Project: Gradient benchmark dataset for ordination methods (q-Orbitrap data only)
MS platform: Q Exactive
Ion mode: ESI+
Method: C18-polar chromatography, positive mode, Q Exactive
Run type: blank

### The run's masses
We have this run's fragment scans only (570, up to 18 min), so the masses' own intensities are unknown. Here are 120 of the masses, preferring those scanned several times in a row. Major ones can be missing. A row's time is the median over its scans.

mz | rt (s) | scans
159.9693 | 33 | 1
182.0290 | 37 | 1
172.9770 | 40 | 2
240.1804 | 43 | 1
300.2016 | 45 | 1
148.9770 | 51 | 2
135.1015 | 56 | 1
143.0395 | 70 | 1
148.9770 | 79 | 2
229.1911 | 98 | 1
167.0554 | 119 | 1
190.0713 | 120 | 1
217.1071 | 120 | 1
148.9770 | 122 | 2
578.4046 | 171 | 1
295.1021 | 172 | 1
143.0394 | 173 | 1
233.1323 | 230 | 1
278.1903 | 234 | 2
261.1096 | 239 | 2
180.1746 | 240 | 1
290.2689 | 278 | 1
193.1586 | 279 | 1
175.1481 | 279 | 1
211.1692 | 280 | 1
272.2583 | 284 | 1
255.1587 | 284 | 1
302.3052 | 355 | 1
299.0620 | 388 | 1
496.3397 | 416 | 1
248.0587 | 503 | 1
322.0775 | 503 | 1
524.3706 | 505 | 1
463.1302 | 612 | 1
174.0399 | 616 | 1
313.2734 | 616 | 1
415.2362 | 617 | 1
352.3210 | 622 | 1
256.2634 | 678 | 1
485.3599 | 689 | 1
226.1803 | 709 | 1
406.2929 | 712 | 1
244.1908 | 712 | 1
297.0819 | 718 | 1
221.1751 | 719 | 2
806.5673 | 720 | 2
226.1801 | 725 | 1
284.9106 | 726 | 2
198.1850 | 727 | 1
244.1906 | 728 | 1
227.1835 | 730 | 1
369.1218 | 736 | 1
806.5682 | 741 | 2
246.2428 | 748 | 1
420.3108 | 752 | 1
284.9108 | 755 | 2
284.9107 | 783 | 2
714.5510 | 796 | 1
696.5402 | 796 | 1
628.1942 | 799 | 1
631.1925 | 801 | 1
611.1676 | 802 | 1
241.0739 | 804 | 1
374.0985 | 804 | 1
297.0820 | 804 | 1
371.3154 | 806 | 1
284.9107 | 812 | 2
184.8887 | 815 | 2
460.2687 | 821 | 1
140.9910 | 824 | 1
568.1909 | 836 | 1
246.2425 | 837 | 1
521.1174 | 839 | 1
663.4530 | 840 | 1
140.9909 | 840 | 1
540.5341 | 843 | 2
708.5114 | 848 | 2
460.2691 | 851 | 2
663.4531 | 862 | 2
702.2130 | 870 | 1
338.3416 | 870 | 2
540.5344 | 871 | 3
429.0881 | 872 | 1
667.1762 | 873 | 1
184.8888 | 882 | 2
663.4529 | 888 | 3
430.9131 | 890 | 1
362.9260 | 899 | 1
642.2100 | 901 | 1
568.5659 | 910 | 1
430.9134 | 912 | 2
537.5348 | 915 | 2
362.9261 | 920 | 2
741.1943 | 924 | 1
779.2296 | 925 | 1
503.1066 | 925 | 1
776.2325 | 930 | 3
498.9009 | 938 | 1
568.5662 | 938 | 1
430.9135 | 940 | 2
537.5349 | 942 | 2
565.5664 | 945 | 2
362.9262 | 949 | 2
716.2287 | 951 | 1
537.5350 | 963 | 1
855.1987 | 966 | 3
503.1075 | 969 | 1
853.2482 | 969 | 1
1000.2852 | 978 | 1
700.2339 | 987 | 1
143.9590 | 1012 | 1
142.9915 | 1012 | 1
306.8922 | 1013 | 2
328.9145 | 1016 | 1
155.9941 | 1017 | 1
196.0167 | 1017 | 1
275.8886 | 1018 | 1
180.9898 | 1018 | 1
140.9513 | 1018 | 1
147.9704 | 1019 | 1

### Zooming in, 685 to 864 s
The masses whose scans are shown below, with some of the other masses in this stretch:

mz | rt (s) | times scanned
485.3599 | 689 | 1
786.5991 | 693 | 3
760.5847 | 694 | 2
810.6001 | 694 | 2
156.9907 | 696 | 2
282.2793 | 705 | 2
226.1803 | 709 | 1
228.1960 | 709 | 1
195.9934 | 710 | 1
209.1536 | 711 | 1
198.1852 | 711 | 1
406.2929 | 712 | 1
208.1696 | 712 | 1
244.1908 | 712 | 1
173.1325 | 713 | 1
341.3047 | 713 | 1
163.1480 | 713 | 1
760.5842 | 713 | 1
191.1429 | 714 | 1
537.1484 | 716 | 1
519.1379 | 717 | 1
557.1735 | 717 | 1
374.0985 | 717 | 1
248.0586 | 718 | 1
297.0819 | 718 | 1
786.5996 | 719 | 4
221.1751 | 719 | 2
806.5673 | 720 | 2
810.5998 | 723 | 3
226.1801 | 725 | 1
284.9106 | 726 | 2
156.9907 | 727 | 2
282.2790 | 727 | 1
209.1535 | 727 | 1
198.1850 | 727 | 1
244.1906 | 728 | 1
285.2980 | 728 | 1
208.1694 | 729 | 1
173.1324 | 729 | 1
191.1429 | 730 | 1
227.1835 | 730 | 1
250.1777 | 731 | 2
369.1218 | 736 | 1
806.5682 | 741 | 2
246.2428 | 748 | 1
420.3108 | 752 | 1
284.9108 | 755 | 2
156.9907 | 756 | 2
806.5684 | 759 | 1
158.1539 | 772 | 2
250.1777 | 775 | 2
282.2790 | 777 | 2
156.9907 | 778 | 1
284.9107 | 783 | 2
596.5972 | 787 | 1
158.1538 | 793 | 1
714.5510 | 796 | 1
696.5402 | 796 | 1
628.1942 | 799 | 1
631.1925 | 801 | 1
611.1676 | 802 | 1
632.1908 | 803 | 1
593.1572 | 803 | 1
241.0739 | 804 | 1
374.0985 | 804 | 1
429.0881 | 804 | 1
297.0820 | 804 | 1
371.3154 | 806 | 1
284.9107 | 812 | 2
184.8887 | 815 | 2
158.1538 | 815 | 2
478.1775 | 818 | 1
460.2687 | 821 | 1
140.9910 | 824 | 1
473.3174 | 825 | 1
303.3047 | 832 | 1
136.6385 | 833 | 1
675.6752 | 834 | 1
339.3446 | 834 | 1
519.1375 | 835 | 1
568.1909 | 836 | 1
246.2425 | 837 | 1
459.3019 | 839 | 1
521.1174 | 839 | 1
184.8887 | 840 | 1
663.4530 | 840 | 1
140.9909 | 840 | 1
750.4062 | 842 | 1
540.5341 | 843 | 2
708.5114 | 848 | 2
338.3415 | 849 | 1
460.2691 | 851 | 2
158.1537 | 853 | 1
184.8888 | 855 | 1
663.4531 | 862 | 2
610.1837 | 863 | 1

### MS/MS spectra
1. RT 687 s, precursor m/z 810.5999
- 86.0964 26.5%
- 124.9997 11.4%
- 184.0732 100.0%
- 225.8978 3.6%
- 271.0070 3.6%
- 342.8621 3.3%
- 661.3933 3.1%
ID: [M+H]+ of PC 38:4, C46H84NO8P (rule-based lipid annotation).
Peak assignments:
- 86.0964 C5H12N+
- 124.9997 C2H6O4P+
- 184.0732 C5H15NO4P+

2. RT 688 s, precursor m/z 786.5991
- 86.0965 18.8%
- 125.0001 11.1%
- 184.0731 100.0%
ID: Level 3: PC 36:2 | C44H84NO8P | [M+H]+.
Peak assignments:
- 86.0965 C5H12N+
- 125.0001 C2H6O4P+
- 184.0731 C5H15NO4P+

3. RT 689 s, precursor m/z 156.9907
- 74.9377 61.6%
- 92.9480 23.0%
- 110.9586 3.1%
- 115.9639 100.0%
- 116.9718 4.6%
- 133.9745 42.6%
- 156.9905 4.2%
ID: Reads as inorganic or metal-containing ion.

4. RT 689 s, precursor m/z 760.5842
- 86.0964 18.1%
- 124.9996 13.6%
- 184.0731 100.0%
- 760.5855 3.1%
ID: phosphatidylcholine; PC 34:1; C42H82NO8P; [M+H]+.
Peak assignments:
- 86.0964 C5H12N+
- 124.9996 C2H6O4P+
- 184.0731 C5H15NO4P+
- 760.5855 precursor

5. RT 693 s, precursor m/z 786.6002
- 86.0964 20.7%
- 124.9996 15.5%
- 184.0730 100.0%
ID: Ion formula C44H85NO8P+; adduct and structure open. Class: Glycerophospholipids.
Peak assignments:
- 86.0964 C5H12N+
- 124.9996 C2H6O4P+
- 184.0730 C5H15NO4P+

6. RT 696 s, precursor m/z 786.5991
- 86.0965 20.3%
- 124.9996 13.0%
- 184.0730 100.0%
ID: phosphatidylcholine; PC 36:2; C44H84NO8P; [M+H]+.
Peak assignments:
- 86.0965 C5H12N+
- 124.9996 C2H6O4P+
- 184.0730 C5H15NO4P+

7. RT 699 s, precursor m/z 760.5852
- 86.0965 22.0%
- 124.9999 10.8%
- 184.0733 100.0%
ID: [M+H]+ of PC 34:1, C42H82NO8P (rule-based lipid annotation).
Peak assignments:
- 86.0965 C5H12N+
- 124.9999 C2H6O4P+
- 184.0733 C5H15NO4P+

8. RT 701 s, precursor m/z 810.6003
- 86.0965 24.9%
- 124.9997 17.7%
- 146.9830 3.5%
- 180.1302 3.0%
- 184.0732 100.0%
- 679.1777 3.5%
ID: Ion C46H85NO8P+, likely [M+H]+ of C46H84NO8P; structure open. Class: Glycerophospholipids.
Peak assignments:
- 86.0965 C5H12N+
- 124.9997 C2H6O4P+
- 184.0732 C5H15NO4P+

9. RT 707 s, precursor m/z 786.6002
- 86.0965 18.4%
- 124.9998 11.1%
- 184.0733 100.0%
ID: phosphatidylcholine; PC 36:2; C44H84NO8P; [M+H]+.
Peak assignments:
- 86.0965 C5H12N+
- 124.9998 C2H6O4P+
- 184.0733 C5H15NO4P+

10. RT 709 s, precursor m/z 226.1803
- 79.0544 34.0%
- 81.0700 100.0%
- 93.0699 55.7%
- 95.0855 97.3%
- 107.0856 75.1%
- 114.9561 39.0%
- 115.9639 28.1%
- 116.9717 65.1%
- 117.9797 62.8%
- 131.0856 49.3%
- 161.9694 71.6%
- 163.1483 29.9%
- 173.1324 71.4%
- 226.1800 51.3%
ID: Ion C13H24NO2+, likely [M+H]+ of C13H23NO2; structure open.
Peak assignments:
- 79.0544 C6H7+
- 81.0700 C6H9+
- 93.0699 C7H9+
- 95.0855 C7H11+
- 107.0856 C8H11+
- 131.0856 C10H11+
- 163.1483 C12H19+
- 173.1324 C13H17+
- 226.1800 precursor

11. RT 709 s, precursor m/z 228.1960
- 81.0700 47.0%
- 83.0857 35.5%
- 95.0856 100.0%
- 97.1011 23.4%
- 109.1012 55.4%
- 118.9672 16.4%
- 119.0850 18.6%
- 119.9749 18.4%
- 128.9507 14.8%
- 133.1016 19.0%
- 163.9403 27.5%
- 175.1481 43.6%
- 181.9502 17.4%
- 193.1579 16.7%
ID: Ion formula C13H26NO2+; adduct and structure open. Class: Fatty Acyls.
Peak assignments:
- 81.0700 C6H9+
- 83.0857 C6H11+
- 95.0856 C7H11+
- 97.1011 C7H13+
- 109.1012 C8H13+
- 119.0850 C9H11+
- 133.1016 C10H13+
- 175.1481 C13H19+
- 193.1579 C13H21O+

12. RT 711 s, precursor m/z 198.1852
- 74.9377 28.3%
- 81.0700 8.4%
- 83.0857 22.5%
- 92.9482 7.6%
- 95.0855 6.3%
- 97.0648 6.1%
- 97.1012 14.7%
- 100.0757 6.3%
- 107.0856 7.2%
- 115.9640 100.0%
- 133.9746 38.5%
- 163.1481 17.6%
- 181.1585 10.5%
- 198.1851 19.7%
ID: Ion formula probably C12H24NO+. Possibly formed in the source. Much of the strong signal is not assigned to this ion.

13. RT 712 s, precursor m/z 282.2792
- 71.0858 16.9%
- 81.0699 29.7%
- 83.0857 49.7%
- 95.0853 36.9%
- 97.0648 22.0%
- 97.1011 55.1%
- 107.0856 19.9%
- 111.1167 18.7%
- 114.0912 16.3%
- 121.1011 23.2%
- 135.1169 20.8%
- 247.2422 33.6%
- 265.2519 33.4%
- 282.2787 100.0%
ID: A weak lead: FA 18:1 amide, C18H35NO, [M+H]+.
Peak assignments:
- 71.0858 C5H11+
- 81.0699 C6H9+
- 83.0857 C6H11+
- 95.0853 C7H11+
- 97.0648 C6H9O+
- 97.1011 C7H13+
- 107.0856 C8H11+
- 111.1167 C8H15+
- 114.0912 C6H12NO+
- 121.1011 C9H13+
- 135.1169 C10H15+
- 247.2422 C18H31+
- 265.2519 C18H33O+
- 282.2787 precursor

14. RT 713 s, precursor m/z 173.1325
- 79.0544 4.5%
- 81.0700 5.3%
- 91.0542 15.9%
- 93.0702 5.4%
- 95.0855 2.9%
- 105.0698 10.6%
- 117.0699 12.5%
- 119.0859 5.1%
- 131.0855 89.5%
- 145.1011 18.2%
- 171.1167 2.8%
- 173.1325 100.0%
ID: Ion formula C13H17+; adduct and structure open.
Peak assignments:
- 79.0544 C6H7+
- 81.0700 C6H9+
- 91.0542 C7H7+
- 93.0702 C7H9+
- 105.0698 C8H9+
- 117.0699 C9H9+
- 119.0859 C9H11+
- 131.0855 C10H11+
- 145.1011 C11H13+
- 173.1325 precursor

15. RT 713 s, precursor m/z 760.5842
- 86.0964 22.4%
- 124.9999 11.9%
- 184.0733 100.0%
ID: Level 3: PC 34:1 | C42H82NO8P | [M+H]+.
Peak assignments:
- 86.0964 C5H12N+
- 124.9999 C2H6O4P+
- 184.0733 C5H15NO4P+

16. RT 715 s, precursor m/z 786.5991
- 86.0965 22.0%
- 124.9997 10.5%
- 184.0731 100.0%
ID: Lipid: PC 36:2 (C44H84NO8P, [M+H]+).
Peak assignments:
- 86.0965 C5H12N+
- 124.9997 C2H6O4P+
- 184.0731 C5H15NO4P+

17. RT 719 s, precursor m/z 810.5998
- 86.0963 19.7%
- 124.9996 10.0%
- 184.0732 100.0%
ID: PC 38:4, C46H84NO8P, [M+H]+; phosphatidylcholine by its class-specific fragments.
Peak assignments:
- 86.0963 C5H12N+
- 124.9996 C2H6O4P+
- 184.0732 C5H15NO4P+

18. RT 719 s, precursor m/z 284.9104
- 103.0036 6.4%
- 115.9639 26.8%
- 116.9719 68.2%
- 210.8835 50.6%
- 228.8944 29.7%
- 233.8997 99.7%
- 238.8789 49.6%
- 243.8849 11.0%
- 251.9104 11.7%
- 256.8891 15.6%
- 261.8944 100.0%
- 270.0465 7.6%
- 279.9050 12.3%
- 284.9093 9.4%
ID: Reads as inorganic or metal-containing ion.

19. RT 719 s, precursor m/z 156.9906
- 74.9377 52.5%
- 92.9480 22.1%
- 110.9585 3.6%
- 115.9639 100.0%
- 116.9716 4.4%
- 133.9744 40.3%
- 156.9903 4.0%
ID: Reads as inorganic or metal-containing ion.

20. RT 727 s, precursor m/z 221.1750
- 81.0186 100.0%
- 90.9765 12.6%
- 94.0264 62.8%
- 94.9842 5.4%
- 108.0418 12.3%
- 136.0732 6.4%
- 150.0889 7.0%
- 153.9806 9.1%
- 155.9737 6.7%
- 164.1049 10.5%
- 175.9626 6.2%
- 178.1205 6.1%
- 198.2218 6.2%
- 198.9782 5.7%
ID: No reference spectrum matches. Formula candidates: C11H25O4+ 0.50. Top candidate: [M+H]+ of C11H24O4.

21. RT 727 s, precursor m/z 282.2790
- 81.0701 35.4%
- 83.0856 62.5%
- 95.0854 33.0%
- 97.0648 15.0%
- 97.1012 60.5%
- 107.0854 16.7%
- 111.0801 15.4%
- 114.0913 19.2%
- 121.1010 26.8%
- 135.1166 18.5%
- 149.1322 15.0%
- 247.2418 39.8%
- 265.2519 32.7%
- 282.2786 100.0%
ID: A weak lead: FA 18:1 amide, C18H35NO, [M+H]+.
Peak assignments:
- 81.0701 C6H9+
- 83.0856 C6H11+
- 95.0854 C7H11+
- 97.0648 C6H9O+
- 97.1012 C7H13+
- 107.0854 C8H11+
- 111.0801 C7H11O+
- 114.0913 C6H12NO+
- 121.1010 C9H13+
- 135.1166 C10H15+
- 149.1322 C11H17+
- 247.2418 C18H31+
- 265.2519 C18H33O+
- 282.2786 precursor

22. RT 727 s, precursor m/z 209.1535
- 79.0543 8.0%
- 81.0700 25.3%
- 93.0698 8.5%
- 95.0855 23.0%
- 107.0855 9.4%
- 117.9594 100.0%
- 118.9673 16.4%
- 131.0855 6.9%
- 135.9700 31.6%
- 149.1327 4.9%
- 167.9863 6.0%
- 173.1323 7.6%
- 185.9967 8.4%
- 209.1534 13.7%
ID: Ion formula C13H21O2+; adduct and structure open. Much of the strong signal is not assigned to this ion.

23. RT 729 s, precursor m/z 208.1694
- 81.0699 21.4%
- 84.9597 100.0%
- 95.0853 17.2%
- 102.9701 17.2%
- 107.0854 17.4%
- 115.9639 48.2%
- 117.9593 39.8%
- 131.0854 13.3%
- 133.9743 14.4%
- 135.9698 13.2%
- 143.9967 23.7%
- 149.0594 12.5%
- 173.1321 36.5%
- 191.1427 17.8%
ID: Ion formula probably C13H22NO+. A better scan would help confirm this. Much of the strong signal is not assigned to this ion.

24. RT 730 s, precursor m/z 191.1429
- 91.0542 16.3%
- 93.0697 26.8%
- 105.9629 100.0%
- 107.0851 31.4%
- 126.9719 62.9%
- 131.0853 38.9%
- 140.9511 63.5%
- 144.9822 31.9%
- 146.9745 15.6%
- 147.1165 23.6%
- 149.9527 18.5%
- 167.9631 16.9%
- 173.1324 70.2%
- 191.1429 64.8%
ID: Ion formula probably C13H19O+.

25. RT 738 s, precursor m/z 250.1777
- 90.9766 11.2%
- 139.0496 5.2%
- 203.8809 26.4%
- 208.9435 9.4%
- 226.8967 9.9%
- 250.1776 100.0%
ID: Reads as inorganic or metal-containing ion. A better scan would help confirm this.

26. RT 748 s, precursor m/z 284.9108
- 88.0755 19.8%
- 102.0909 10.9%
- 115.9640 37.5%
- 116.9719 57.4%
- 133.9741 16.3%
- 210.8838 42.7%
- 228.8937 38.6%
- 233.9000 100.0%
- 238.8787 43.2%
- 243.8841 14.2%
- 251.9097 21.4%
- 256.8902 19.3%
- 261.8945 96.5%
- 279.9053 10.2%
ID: Reads as inorganic or metal-containing ion.

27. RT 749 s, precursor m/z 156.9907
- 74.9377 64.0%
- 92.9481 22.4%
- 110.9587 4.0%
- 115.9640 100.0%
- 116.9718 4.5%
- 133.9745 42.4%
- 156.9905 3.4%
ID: Reads as inorganic or metal-containing ion.

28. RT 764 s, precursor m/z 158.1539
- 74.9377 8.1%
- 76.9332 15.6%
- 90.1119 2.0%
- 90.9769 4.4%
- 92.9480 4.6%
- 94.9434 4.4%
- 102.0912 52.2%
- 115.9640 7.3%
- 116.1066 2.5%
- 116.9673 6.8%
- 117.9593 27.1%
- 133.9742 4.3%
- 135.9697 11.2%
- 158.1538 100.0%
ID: Ion formula probably C9H20NO+.

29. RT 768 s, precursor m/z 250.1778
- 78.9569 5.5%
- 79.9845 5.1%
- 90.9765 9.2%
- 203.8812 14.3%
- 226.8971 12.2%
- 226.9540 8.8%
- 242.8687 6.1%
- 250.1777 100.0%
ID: Reads as inorganic or metal-containing ion. A better scan would help confirm this.

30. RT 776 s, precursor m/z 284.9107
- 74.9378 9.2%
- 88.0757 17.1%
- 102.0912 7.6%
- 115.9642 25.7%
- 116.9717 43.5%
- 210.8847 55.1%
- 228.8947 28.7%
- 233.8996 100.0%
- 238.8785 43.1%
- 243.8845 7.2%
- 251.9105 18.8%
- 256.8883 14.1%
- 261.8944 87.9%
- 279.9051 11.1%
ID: Reads as inorganic or metal-containing ion.

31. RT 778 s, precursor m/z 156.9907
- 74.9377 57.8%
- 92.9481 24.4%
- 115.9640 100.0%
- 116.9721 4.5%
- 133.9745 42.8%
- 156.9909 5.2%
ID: Reads as inorganic or metal-containing ion.

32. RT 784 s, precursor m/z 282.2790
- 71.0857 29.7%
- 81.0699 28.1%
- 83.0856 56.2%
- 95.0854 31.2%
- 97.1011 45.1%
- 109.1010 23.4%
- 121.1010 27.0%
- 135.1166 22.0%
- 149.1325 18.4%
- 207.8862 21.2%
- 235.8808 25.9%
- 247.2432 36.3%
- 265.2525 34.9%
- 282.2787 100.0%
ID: Ion C18H36NO+, likely [M+H]+ of C18H35NO; structure open. Class: Fatty Acyls.
Peak assignments:
- 71.0857 C5H11+
- 81.0699 C6H9+
- 83.0856 C6H11+
- 95.0854 C7H11+
- 97.1011 C7H13+
- 109.1010 C8H13+
- 121.1010 C9H13+
- 135.1166 C10H15+
- 149.1325 C11H17+
- 265.2525 C18H33O+
- 282.2787 precursor

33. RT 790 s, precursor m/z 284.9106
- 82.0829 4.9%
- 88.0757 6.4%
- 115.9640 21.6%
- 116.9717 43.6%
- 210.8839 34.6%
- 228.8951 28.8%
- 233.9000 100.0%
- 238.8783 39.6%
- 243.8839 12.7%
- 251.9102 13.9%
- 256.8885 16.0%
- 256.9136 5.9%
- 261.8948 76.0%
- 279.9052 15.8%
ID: Reads as inorganic or metal-containing ion.

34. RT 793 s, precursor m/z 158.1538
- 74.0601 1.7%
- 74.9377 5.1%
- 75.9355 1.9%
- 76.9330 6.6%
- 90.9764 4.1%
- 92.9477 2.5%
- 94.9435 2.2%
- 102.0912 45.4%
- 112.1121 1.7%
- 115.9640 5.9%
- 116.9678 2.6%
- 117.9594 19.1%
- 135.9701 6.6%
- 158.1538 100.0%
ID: Ion C9H20NO+, likely [M+H]+ of C9H19NO; structure open.
Peak assignments:
- 102.0912 C5H12NO+
- 158.1538 precursor

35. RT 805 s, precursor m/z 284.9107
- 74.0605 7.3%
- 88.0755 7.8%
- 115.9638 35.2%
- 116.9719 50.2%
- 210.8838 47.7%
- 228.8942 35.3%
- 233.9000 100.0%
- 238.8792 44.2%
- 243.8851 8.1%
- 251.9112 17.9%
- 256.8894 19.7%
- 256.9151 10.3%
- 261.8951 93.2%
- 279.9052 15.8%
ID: Reads as inorganic or metal-containing ion.

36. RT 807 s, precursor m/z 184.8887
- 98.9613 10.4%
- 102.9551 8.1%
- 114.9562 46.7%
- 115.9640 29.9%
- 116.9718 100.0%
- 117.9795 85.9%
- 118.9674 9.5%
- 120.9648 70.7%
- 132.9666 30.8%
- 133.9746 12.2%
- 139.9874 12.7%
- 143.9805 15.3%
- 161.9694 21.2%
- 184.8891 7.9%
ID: Reads as inorganic or metal-containing ion.

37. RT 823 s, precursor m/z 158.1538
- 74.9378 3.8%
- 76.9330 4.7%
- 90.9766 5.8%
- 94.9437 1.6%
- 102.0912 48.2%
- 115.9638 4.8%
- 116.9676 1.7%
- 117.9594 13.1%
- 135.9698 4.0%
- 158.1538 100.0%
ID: Ion C9H20NO+, likely [M+H]+ of C9H19NO; structure open.
Peak assignments:
- 102.0912 C5H12NO+
- 158.1538 precursor

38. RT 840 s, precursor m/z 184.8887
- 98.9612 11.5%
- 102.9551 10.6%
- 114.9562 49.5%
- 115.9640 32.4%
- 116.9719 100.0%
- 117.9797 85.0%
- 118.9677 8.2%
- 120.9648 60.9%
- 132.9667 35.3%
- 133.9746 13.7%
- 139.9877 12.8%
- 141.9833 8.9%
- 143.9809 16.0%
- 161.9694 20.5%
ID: Reads as inorganic or metal-containing ion.

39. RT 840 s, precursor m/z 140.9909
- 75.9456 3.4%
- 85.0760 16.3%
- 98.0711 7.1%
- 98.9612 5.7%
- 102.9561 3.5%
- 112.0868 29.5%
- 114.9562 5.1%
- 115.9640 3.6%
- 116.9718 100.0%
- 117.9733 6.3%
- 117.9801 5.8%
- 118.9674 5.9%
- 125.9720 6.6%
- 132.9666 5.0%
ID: Reads as inorganic or metal-containing ion.

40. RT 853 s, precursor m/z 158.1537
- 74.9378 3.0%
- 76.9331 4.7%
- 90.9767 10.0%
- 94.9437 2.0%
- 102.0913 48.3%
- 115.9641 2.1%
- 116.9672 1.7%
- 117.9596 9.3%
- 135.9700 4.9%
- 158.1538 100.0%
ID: Ion C9H20NO+, likely [M+H]+ of C9H19NO; structure open.
Peak assignments:
- 102.0913 C5H12NO+
- 158.1538 precursor

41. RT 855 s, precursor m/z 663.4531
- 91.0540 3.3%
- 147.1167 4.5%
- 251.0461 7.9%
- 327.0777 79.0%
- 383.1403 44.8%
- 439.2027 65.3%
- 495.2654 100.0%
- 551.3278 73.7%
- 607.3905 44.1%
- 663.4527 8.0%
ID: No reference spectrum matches. Formula candidates: C42H64O4P+ 0.75. Top candidate: [M+H]+ of C42H63O4P. Under C42H64O4P+: fragments: 607.3905 C38H56O4P+, 551.3278 C34H48O4P+, 495.2654 C30H40O4P+, 439.2027 C26H32O4P+, 383.1403 C22H24O4P+, 327.0777 C18H16O4P+, 251.0461 C12H12O4P+, 147.1167 C11H15+. Losses from the precursor: C4H8 to 607.3905.

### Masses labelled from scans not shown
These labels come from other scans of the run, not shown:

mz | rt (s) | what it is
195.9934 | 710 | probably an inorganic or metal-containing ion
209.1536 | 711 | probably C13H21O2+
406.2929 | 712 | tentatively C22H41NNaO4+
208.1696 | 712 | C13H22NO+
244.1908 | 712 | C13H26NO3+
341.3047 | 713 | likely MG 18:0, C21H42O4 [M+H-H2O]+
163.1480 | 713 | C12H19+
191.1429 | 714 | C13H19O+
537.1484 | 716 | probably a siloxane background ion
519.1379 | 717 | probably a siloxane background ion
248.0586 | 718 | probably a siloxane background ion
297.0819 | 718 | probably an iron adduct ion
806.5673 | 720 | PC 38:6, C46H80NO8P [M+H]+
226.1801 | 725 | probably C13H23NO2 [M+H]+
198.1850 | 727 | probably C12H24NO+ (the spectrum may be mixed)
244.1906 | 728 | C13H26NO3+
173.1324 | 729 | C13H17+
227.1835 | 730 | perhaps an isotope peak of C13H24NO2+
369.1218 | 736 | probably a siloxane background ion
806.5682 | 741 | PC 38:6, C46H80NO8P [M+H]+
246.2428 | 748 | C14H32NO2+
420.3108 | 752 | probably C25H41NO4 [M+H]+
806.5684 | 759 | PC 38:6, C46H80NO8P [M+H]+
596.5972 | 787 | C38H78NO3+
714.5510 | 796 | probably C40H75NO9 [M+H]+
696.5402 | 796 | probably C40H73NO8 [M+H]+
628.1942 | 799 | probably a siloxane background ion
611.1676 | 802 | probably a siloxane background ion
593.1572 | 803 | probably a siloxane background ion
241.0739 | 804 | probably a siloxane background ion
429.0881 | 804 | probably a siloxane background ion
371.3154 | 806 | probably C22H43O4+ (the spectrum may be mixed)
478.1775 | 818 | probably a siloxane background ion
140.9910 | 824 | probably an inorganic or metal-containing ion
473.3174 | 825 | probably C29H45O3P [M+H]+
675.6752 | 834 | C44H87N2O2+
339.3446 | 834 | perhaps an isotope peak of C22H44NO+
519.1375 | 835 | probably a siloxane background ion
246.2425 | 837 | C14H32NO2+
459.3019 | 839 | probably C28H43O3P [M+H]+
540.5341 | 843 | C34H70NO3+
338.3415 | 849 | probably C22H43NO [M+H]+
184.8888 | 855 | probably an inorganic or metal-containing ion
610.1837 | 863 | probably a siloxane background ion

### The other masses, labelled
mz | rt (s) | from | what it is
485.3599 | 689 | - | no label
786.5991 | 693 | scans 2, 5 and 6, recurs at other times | PC 36:2, C44H84NO8P [M+H]+ (perhaps background, or a peak's tail)
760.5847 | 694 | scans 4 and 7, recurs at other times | PC 34:1, C42H82NO8P [M+H]+ (perhaps background, or a peak's tail)
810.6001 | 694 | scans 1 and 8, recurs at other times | PC 38:4, C46H84NO8P [M+H]+ (perhaps background, or a peak's tail)
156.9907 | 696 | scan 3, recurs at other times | probably an inorganic or metal-containing ion (perhaps background, or a peak's tail)
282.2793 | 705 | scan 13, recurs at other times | tentatively FA 18:1 amide, C18H35NO [M+H]+, usually a lab contaminant (perhaps background, or a peak's tail)
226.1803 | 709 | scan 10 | probably C13H23NO2 [M+H]+
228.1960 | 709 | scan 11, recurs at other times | C13H26NO2+ (perhaps background, or a peak's tail)
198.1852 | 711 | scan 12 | tentatively C12H24NO+ (the spectrum may be mixed)
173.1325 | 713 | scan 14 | C13H17+
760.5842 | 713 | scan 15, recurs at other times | PC 34:1, C42H82NO8P [M+H]+ (perhaps background, or a peak's tail)
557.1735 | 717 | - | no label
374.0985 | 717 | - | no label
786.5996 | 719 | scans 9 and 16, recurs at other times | PC 36:2, C44H84NO8P [M+H]+ (perhaps background, or a peak's tail)
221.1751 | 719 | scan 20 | no label
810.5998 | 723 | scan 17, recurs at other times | PC 38:4, C46H84NO8P [M+H]+ (perhaps background, or a peak's tail)
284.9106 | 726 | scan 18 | probably an inorganic or metal-containing ion
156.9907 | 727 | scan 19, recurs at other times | probably an inorganic or metal-containing ion (perhaps background, or a peak's tail)
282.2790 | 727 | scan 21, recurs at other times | tentatively FA 18:1 amide, C18H35NO [M+H]+, usually a lab contaminant (perhaps background, or a peak's tail)
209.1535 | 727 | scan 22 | probably C13H21O2+ (the spectrum may be mixed)
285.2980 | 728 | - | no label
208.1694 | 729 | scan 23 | tentatively C13H22NO+ (the spectrum may be mixed)
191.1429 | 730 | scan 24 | tentatively C13H19O+
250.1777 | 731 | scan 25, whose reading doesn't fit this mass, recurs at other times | no label (perhaps background, or a peak's tail)
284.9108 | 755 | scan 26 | probably an inorganic or metal-containing ion
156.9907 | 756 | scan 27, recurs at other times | probably an inorganic or metal-containing ion (perhaps background, or a peak's tail)
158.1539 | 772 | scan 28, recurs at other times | tentatively C9H20NO+ (perhaps background, or a peak's tail)
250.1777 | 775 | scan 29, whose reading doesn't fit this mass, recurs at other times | no label (perhaps background, or a peak's tail)
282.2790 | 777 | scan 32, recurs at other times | probably C18H35NO [M+H]+ (perhaps background, or a peak's tail)
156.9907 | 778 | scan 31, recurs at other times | probably an inorganic or metal-containing ion (perhaps background, or a peak's tail)
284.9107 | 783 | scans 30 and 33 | probably an inorganic or metal-containing ion
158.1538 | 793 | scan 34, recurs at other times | probably C9H19NO [M+H]+ (perhaps background, or a peak's tail)
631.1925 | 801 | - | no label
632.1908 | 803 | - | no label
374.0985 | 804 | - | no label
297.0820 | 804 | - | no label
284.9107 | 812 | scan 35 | probably an inorganic or metal-containing ion
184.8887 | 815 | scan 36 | probably an inorganic or metal-containing ion
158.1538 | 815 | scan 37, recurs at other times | probably C9H19NO [M+H]+ (perhaps background, or a peak's tail)
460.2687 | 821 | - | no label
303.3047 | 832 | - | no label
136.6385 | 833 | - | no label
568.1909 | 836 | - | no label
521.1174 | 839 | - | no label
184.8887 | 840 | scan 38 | probably an inorganic or metal-containing ion
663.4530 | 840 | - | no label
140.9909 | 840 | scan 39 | probably an inorganic or metal-containing ion
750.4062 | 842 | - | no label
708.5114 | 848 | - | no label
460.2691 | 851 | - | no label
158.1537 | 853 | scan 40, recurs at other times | probably C9H19NO [M+H]+ (perhaps background, or a peak's tail)
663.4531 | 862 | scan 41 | no label